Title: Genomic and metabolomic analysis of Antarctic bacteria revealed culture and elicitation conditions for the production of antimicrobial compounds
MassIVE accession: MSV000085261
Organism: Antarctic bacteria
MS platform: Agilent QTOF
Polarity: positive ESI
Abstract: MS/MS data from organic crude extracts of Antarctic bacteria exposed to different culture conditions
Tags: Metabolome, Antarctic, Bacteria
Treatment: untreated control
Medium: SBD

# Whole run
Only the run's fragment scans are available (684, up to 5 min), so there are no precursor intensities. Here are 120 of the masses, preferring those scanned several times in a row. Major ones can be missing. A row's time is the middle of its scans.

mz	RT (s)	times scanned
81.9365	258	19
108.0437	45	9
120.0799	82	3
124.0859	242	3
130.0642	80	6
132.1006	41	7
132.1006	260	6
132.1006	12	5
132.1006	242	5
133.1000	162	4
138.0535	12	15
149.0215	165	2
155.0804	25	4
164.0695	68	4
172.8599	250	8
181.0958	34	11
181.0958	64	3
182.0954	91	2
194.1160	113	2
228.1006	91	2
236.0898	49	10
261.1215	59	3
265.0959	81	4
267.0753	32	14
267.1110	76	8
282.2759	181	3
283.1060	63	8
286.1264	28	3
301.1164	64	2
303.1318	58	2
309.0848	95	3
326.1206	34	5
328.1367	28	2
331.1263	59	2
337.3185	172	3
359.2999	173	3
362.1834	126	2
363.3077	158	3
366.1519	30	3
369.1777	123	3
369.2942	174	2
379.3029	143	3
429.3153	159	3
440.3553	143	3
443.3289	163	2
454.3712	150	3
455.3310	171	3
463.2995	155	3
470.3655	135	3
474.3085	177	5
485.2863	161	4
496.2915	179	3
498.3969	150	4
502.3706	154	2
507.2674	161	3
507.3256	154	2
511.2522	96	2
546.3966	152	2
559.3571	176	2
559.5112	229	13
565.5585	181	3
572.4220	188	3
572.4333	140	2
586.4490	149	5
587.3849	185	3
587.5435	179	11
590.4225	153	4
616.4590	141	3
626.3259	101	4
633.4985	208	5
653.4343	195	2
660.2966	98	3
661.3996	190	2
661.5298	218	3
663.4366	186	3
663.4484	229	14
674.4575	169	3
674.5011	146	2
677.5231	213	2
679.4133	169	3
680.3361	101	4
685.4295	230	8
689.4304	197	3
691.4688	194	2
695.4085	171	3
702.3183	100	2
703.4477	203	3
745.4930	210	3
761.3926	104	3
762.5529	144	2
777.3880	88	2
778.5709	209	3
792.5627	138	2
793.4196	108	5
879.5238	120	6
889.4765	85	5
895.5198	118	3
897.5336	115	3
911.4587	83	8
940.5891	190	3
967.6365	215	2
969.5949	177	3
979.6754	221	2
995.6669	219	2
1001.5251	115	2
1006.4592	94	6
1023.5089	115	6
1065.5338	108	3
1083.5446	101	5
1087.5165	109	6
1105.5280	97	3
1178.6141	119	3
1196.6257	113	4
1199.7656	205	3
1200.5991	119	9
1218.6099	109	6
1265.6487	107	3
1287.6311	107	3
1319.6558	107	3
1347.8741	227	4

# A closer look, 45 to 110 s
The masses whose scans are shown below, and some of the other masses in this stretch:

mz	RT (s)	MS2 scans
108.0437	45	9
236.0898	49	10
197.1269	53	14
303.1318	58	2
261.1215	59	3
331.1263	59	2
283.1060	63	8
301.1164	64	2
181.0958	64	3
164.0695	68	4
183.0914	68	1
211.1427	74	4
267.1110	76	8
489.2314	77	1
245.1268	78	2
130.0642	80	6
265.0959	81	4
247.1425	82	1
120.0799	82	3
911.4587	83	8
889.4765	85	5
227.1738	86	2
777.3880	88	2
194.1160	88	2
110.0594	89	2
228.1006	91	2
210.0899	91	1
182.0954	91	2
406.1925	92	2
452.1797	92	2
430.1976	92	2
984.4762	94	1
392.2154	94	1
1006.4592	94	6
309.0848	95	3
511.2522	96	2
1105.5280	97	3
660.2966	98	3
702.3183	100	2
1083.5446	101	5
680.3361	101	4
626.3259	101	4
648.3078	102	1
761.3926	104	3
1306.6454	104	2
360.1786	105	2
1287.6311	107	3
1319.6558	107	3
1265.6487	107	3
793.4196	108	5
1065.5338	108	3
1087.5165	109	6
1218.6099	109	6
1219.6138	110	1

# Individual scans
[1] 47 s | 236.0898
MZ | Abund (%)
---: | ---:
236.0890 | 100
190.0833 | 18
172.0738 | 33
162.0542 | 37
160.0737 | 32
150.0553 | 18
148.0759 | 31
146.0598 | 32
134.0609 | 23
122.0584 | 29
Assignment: Likely formula C12H13NO4 ([M+H]+, ion C12H14NO4+). Estimated probability 0.81.
Fragment ions:
- 236.0890 precursor
- 172.0738 C11H10NO+
- 162.0542 C9H8NO2+
- 160.0737 C10H10NO+
- 150.0553 C8H8NO2+
- 148.0759 C9H10NO+
- 146.0598 C9H8NO+
- 134.0609 C8H8NO+
- 122.0584 C7H8NO+

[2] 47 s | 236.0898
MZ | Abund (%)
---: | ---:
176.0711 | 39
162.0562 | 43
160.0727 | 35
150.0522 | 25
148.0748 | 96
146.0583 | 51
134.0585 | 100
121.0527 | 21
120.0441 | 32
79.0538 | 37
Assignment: Likely formula C12H13NO4 ([M+H]+, ion C12H14NO4+). Estimated probability 0.70.
Fragment ions:
- 176.0711 C10H10NO2+
- 148.0748 C9H10NO+
- 146.0583 C9H8NO+
- 134.0585 C8H8NO+
- 120.0441 C7H6NO+
- 79.0538 C6H7+

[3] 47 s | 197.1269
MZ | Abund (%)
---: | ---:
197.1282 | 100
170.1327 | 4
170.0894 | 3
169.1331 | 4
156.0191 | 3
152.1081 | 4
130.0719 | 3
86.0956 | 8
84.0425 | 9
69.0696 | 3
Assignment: Tentative composition C10H17N2O2+. This scan alone may not settle the call.

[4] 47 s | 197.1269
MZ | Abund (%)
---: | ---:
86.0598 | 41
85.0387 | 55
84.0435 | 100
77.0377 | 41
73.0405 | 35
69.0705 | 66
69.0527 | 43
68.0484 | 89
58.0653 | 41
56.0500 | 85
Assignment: Tentative composition C10H17N2O2+. Estimated probability 0.69.
Fragment ions:
- 86.0598 C4H8NO+
- 85.0387 C3H5N2O+
- 84.0435 C4H6NO+
- 77.0377 C6H5+
- 73.0405 C2H5N2O+
- 69.0705 C5H9+
- 68.0484 C4H6N+
- 58.0653 C3H8N+
- 56.0500 C3H6N+
Possible structures for C10H16N2O2 [M+H]+ (probability):
- Fasoracetam, O=C1CCC(C(=O)N2CCCCC2)N1 0.25
- none of these 0.75

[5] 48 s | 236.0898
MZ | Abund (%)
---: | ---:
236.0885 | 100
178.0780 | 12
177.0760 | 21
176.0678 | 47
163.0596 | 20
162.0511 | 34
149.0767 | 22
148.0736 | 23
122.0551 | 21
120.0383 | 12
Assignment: The ion is C12H14NO4+. This scan alone may not settle the call.

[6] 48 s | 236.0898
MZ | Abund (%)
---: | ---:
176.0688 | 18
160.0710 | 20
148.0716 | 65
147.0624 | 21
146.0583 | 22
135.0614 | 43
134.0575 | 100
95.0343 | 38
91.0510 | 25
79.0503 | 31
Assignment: Tentative composition C12H14NO4+. This scan alone may not settle the call.

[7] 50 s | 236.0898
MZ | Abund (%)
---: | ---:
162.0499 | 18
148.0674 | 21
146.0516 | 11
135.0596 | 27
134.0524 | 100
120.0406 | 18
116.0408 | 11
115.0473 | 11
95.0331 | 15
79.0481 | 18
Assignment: Tentative composition C12H14NO4+. This scan alone may not settle the call. Some main peaks are unassigned, so the spectrum may be mixed.

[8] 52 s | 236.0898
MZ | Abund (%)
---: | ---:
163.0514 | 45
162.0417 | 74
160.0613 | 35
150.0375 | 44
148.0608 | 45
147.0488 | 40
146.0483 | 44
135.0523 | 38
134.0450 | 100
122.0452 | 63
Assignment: Tentative composition C12H14NO4+. This scan alone may not settle the call.

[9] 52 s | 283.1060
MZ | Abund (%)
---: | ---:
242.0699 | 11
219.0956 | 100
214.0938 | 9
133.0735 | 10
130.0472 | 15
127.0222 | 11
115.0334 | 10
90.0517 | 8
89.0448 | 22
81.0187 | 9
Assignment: Tentative composition C16H15N2O3+. This scan alone may not settle the call.

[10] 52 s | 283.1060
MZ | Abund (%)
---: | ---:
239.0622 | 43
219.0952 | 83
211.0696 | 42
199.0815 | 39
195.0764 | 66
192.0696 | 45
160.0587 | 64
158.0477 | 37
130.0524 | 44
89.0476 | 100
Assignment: Tentative composition C16H15N2O3+. This scan alone may not settle the call.

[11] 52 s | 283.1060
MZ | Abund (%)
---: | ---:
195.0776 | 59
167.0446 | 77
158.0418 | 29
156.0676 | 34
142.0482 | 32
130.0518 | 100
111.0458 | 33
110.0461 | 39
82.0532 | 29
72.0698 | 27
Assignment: Tentative composition C16H15N2O3+. This scan alone may not settle the call. Estimated probability 0.70.
Fragment ions:
- 195.0776 C9H11N2O3+
- 167.0446 C7H7N2O3+
- 142.0482 C6H8NO3+
Possible structures for C16H14N2O3 [M+H]+ (probability):
- (1-methyl-5-nitro-3-phenylindol-2-yl)methanol, Cn1c(CO)c(-c2ccccc2)c2cc([N+](=O)[O-])ccc21 0.26
- none of these 0.74

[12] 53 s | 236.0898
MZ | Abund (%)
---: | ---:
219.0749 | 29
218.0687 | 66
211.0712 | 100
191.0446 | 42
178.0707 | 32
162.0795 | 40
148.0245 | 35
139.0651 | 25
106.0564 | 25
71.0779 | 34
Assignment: Tentative composition C12H14NO4+. This scan alone may not settle the call. Some main peaks are unassigned, so the spectrum may be mixed.

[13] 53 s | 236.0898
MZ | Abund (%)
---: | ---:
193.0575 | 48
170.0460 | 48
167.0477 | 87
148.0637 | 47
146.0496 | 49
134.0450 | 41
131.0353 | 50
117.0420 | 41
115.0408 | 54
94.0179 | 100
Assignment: Tentative composition C12H14NO4+. This scan alone may not settle the call.

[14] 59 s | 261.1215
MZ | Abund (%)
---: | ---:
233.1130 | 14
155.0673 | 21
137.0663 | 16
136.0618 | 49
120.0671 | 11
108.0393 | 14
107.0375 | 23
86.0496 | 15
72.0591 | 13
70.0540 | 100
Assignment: The ion is C14H17N2O3+. This scan alone may not settle the call.

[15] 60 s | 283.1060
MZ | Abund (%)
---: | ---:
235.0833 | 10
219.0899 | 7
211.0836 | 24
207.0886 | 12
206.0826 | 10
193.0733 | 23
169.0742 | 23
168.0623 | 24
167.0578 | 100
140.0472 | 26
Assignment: Tentative composition C16H15N2O3+. This ion alone may not settle the call. Estimated probability 0.52.
Fragment ions:
- 219.0899 C15H11N2+
- 169.0742 C11H9N2+

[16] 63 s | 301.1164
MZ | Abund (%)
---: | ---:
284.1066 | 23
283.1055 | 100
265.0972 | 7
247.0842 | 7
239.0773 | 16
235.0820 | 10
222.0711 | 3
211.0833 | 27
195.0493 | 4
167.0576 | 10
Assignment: Tentatively 3,4,5-trihydroxy-1-(9H-pyrido[3,4-b]indol-1-yl)pentan-1-one, O=C(CC(O)C(O)CO)c1nccc2c1[nH]c1ccccc12 (C16H16N2O4, [M+H]+). Estimated probability 0.63.
Fragment ions:
- 283.1055 C16H15N2O3+
- 265.0972 C16H13N2O2+
- 247.0842 C16H11N2O+
Possible structures for C16H16N2O4 [M+H]+ (probability):
- 3,4,5-trihydroxy-1-(9H-pyrido[3,4-b]indol-1-yl)pentan-1-one, O=C(CC(O)C(O)CO)c1nccc2c1[nH]c1ccccc12 0.63
- 3,4,5-trihydroxy-2-(9H-pyrido[3,4-b]indol-1-yl)pentanal, O=CC(c1nccc2c1[nH]c1ccccc12)C(O)C(O)CO 0.08
- none of these 0.29

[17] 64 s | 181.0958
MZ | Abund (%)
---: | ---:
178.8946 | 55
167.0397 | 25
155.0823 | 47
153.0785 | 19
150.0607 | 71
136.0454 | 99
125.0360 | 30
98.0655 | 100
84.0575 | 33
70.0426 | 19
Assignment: The ion is C9H13N2O2+. This scan alone may not settle the call.

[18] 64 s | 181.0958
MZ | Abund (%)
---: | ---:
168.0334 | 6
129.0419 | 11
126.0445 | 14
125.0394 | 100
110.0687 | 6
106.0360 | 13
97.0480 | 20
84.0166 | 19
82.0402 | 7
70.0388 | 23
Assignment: The ion is C9H13N2O2+. This scan alone may not settle the call. Some main peaks are unassigned, so the spectrum may be mixed.

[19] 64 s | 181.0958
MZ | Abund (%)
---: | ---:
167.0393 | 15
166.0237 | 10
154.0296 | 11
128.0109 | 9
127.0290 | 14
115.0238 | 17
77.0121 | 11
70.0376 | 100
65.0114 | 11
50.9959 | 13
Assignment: The ion is C9H13N2O2+. This scan alone may not settle the call. Some main peaks are unassigned, so the spectrum may be mixed.

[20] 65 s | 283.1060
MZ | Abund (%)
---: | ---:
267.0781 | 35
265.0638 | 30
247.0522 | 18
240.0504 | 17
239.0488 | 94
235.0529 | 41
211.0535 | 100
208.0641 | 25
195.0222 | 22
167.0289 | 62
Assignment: Comes out with scan 16, and the two masses fit one molecule, C16H16N2O4, as [M+H]+ there and [M+H-H2O]+ here. That would make the ion C16H15N2O3+.

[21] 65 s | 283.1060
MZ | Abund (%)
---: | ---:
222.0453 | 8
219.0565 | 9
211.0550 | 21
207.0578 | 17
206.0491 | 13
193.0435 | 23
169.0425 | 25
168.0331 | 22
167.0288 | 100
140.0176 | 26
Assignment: Appears at about the same time as scan 16, and together they fit one molecule, C16H16N2O4, as [M+H]+ there and [M+H-H2O]+ here. That would make the ion C16H15N2O3+.

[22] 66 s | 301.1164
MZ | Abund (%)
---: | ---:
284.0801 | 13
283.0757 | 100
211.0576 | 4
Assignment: The ion is C16H17N2O4+. This scan alone may not settle the call. Some main peaks are unassigned, so the spectrum may be mixed.

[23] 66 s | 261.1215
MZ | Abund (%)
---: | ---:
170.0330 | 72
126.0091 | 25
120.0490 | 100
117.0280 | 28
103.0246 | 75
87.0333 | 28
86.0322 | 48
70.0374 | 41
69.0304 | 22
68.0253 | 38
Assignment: The ion is C14H17N2O3+. This scan alone may not settle the call. Some main peaks are unassigned, so the spectrum may be mixed.

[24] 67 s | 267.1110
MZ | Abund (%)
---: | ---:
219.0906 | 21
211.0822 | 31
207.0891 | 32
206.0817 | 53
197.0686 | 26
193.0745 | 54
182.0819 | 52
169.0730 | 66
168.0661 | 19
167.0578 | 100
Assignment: Likely formula C16H14N2O2 ([M+H]+, ion C16H15N2O2+). This scan alone may not settle the call. Estimated probability 0.85.
Fragment ions:
- 219.0906 C15H11N2+
- 207.0891 C14H11N2+
- 197.0686 C12H9N2O+
- 193.0745 C13H9N2+
Possible structures for C16H14N2O2 [M+H]+ (probability):
- O=CCCCC(=O)c1nccc2c1[nH]c1ccccc12 (in silico) 0.09
- CC(=O)CCC(=O)c1nccc2c1[nH]c1ccccc12 (in silico) 0.04
- none of these 0.87

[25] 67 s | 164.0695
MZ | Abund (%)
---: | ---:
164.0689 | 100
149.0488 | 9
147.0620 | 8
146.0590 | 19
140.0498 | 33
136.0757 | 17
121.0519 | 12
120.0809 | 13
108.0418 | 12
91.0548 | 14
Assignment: Tentative composition C9H10NO2+. Estimated probability 0.87.
Fragment ions:
- 164.0689 precursor
- 146.0590 C9H8NO+
- 136.0757 C8H10NO+
- 120.0809 C8H10N+
- 91.0548 C7H7+

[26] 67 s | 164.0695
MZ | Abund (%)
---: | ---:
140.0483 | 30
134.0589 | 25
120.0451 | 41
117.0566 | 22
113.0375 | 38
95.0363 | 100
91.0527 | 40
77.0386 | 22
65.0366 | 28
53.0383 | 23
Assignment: Likely formula C9H9NO2 ([M+H]+, ion C9H10NO2+). Estimated probability 0.84.
Fragment ions:
- 134.0589 C8H8NO+
- 120.0451 C7H6NO+
- 91.0527 C7H7+
- 77.0386 C6H5+
- 53.0383 C4H5+

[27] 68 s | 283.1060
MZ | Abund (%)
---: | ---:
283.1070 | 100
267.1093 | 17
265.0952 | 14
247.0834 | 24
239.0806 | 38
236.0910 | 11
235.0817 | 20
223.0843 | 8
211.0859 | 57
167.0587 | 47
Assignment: Appears at about the same time as scan 16, and together they fit one molecule, C16H16N2O4, as [M+H]+ there and [M+H-H2O]+ here. The ion is then C16H15N2O3+.
Fragment ions:
- 283.1070 precursor
- 265.0952 C16H13N2O2+
- 247.0834 C16H11N2O+
- 239.0806 C14H11N2O2+
- 223.0843 C14H11N2O+
- 211.0859 C13H11N2O+
- 167.0587 C11H7N2+

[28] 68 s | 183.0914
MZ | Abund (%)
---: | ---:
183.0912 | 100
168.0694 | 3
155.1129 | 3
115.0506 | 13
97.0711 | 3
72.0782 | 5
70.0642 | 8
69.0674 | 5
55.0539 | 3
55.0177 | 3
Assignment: Tentative composition C12H11N2+.

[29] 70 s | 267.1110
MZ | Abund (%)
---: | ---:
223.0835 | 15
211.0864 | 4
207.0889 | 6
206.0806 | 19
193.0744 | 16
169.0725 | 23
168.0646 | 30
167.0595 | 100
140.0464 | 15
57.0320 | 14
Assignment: Tentative composition C16H15N2O2+. Estimated probability 0.51.
Fragment ions:
- 211.0864 C13H11N2O+
- 207.0889 C14H11N2+
- 193.0744 C13H9N2+
- 167.0595 C11H7N2+
- 57.0320 C3H5O+

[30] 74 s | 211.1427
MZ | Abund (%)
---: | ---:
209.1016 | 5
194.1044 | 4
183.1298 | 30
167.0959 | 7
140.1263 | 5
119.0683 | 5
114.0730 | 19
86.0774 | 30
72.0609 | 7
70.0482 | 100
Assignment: Tentative composition C11H19N2O2+. This scan alone may not settle the call.

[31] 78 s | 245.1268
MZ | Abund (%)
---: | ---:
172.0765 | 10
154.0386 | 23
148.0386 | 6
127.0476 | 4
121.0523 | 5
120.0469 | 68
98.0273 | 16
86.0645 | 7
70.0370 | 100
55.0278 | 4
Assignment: Tentative composition C14H17N2O2+. This scan alone may not settle the call. Some main peaks are unassigned, so the spectrum may be mixed.

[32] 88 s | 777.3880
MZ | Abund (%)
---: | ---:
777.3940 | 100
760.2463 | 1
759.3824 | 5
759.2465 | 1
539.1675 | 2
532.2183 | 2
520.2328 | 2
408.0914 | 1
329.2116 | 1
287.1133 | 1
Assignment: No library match. No confident formula. Neutral losses: H2O to 759.3824.

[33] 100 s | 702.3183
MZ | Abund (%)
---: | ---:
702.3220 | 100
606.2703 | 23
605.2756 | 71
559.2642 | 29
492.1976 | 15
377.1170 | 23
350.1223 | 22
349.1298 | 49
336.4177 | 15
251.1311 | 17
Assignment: Tentative composition C34H45N7NaO8+. This ion alone may not settle the call. Estimated probability 0.70.

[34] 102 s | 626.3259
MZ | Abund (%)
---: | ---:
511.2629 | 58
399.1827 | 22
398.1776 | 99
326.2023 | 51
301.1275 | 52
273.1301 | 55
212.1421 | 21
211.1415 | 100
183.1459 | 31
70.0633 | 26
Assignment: Likely formula C31H43N7O7 ([M+H]+, ion C31H44N7O7+). Estimated probability 0.91.
Fragment ions:
- 326.2023 C11H28N5O6+
- 70.0633 C4H8N+

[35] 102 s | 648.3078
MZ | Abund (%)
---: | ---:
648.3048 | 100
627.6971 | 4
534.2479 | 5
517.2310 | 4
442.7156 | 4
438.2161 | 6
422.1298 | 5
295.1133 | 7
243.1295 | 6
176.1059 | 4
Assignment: Appears at about the same time as scan 34, and the two masses fit one molecule, C31H43N7O7, as [M+H]+ there and [M+Na]+ here. The ion is then C31H43N7NaO7+.
Fragment ions:
- 648.3048 precursor
- 176.1059 C11H14NO+

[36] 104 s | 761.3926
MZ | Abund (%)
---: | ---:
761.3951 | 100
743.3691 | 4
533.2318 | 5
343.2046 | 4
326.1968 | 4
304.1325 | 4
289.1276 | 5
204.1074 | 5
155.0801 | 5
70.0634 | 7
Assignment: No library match. No confident formula. Low-mass fragments fit 70.0634 C4H8N+.

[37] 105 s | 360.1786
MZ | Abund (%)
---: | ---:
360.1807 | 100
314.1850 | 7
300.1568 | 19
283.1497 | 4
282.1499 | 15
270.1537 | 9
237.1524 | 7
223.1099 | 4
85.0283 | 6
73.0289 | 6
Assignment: Tentative composition C20H26NO5+. This spectrum alone may not be enough to confirm it. Estimated probability 0.50.
Fragment ions:
- 360.1807 precursor
- 300.1568 C18H22NO3+
- 282.1499 C18H20NO2+
- 223.1099 C16H15O+
- 85.0283 C4H5O2+
- 73.0289 C3H5O2+

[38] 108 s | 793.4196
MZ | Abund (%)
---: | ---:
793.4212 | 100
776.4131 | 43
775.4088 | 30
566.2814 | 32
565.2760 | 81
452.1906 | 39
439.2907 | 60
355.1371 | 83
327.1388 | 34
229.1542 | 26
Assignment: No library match. No confident formula. Neutral losses: H2O to 775.4088.

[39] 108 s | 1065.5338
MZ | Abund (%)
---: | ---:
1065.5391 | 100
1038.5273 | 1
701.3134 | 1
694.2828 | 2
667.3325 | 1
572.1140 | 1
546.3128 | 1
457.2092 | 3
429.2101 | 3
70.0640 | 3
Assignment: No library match. No confident formula. Neutral losses: HCN to 1038.5273. Low-mass fragments fit 70.0640 C4H8N+.

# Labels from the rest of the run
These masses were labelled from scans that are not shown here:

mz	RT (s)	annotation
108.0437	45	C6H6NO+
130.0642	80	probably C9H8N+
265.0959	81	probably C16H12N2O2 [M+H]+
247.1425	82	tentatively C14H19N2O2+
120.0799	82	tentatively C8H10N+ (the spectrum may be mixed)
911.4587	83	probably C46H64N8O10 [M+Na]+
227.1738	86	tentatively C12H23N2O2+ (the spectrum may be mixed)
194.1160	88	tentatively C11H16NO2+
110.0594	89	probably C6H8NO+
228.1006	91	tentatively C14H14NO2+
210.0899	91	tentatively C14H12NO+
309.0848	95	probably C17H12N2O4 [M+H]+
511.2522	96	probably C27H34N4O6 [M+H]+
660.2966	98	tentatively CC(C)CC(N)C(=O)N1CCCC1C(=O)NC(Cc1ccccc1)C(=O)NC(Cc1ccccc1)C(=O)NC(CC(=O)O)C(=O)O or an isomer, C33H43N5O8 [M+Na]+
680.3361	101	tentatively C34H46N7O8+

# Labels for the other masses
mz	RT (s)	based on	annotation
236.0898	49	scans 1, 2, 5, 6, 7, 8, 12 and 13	probably C12H13NO4 [M+H]+
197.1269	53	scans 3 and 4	tentatively C10H17N2O2+
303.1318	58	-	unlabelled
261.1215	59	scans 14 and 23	probably C14H17N2O3+
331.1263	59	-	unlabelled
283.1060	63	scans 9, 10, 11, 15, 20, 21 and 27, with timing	probably [M+H-H2O]+ of the molecule that gives 301.1164 (C16H16N2O4)
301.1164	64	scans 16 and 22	tentatively 3,4,5-trihydroxy-1-(9H-pyrido[3,4-b]indol-1-yl)pentan-1-one, C16H16N2O4 [M+H]+
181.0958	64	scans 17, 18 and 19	probably C9H13N2O2+
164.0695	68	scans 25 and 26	probably C9H9NO2 [M+H]+
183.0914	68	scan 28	tentatively C12H11N2+
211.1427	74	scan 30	tentatively C11H19N2O2+
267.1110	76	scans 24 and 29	probably C16H14N2O2 [M+H]+
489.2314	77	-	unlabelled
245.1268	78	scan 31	tentatively C14H17N2O2+ (the spectrum may be mixed)
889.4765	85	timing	probably [M+H]+ of the molecule that gives 911.4587 (C46H64N8O10)
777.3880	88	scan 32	unlabelled
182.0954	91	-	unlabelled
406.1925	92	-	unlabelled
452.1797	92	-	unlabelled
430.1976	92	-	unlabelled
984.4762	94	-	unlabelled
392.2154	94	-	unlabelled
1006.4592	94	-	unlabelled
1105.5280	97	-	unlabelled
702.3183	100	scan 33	tentatively C34H45N7NaO8+
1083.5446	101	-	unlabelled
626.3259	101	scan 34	probably C31H43N7O7 [M+H]+
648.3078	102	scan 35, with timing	probably [M+Na]+ of the molecule that gives 626.3259 (C31H43N7O7)
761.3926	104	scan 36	unlabelled
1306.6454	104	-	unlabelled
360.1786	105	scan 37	tentatively C20H26NO5+
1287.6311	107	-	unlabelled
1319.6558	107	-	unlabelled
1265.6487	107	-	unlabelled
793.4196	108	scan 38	unlabelled
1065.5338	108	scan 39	unlabelled
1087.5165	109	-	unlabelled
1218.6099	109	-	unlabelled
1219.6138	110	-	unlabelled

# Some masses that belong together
- At 64 s, 2 masses probably come from one molecule, tentatively 3,4,5-trihydroxy-1-(9H-pyrido[3,4-b]indol-1-yl)pentan-1-one (C16H16N2O4): 301.1164 [M+H]+ and 283.1060 [M+H-H2O]+.
- At 83 s, 2 masses probably come from one molecule, C46H64N8O10: 911.4587 [M+Na]+ and 889.4765 [M+H]+.
- At 101 s, 2 masses probably come from one molecule, C31H43N7O7: 626.3259 [M+H]+ and 648.3078 [M+Na]+.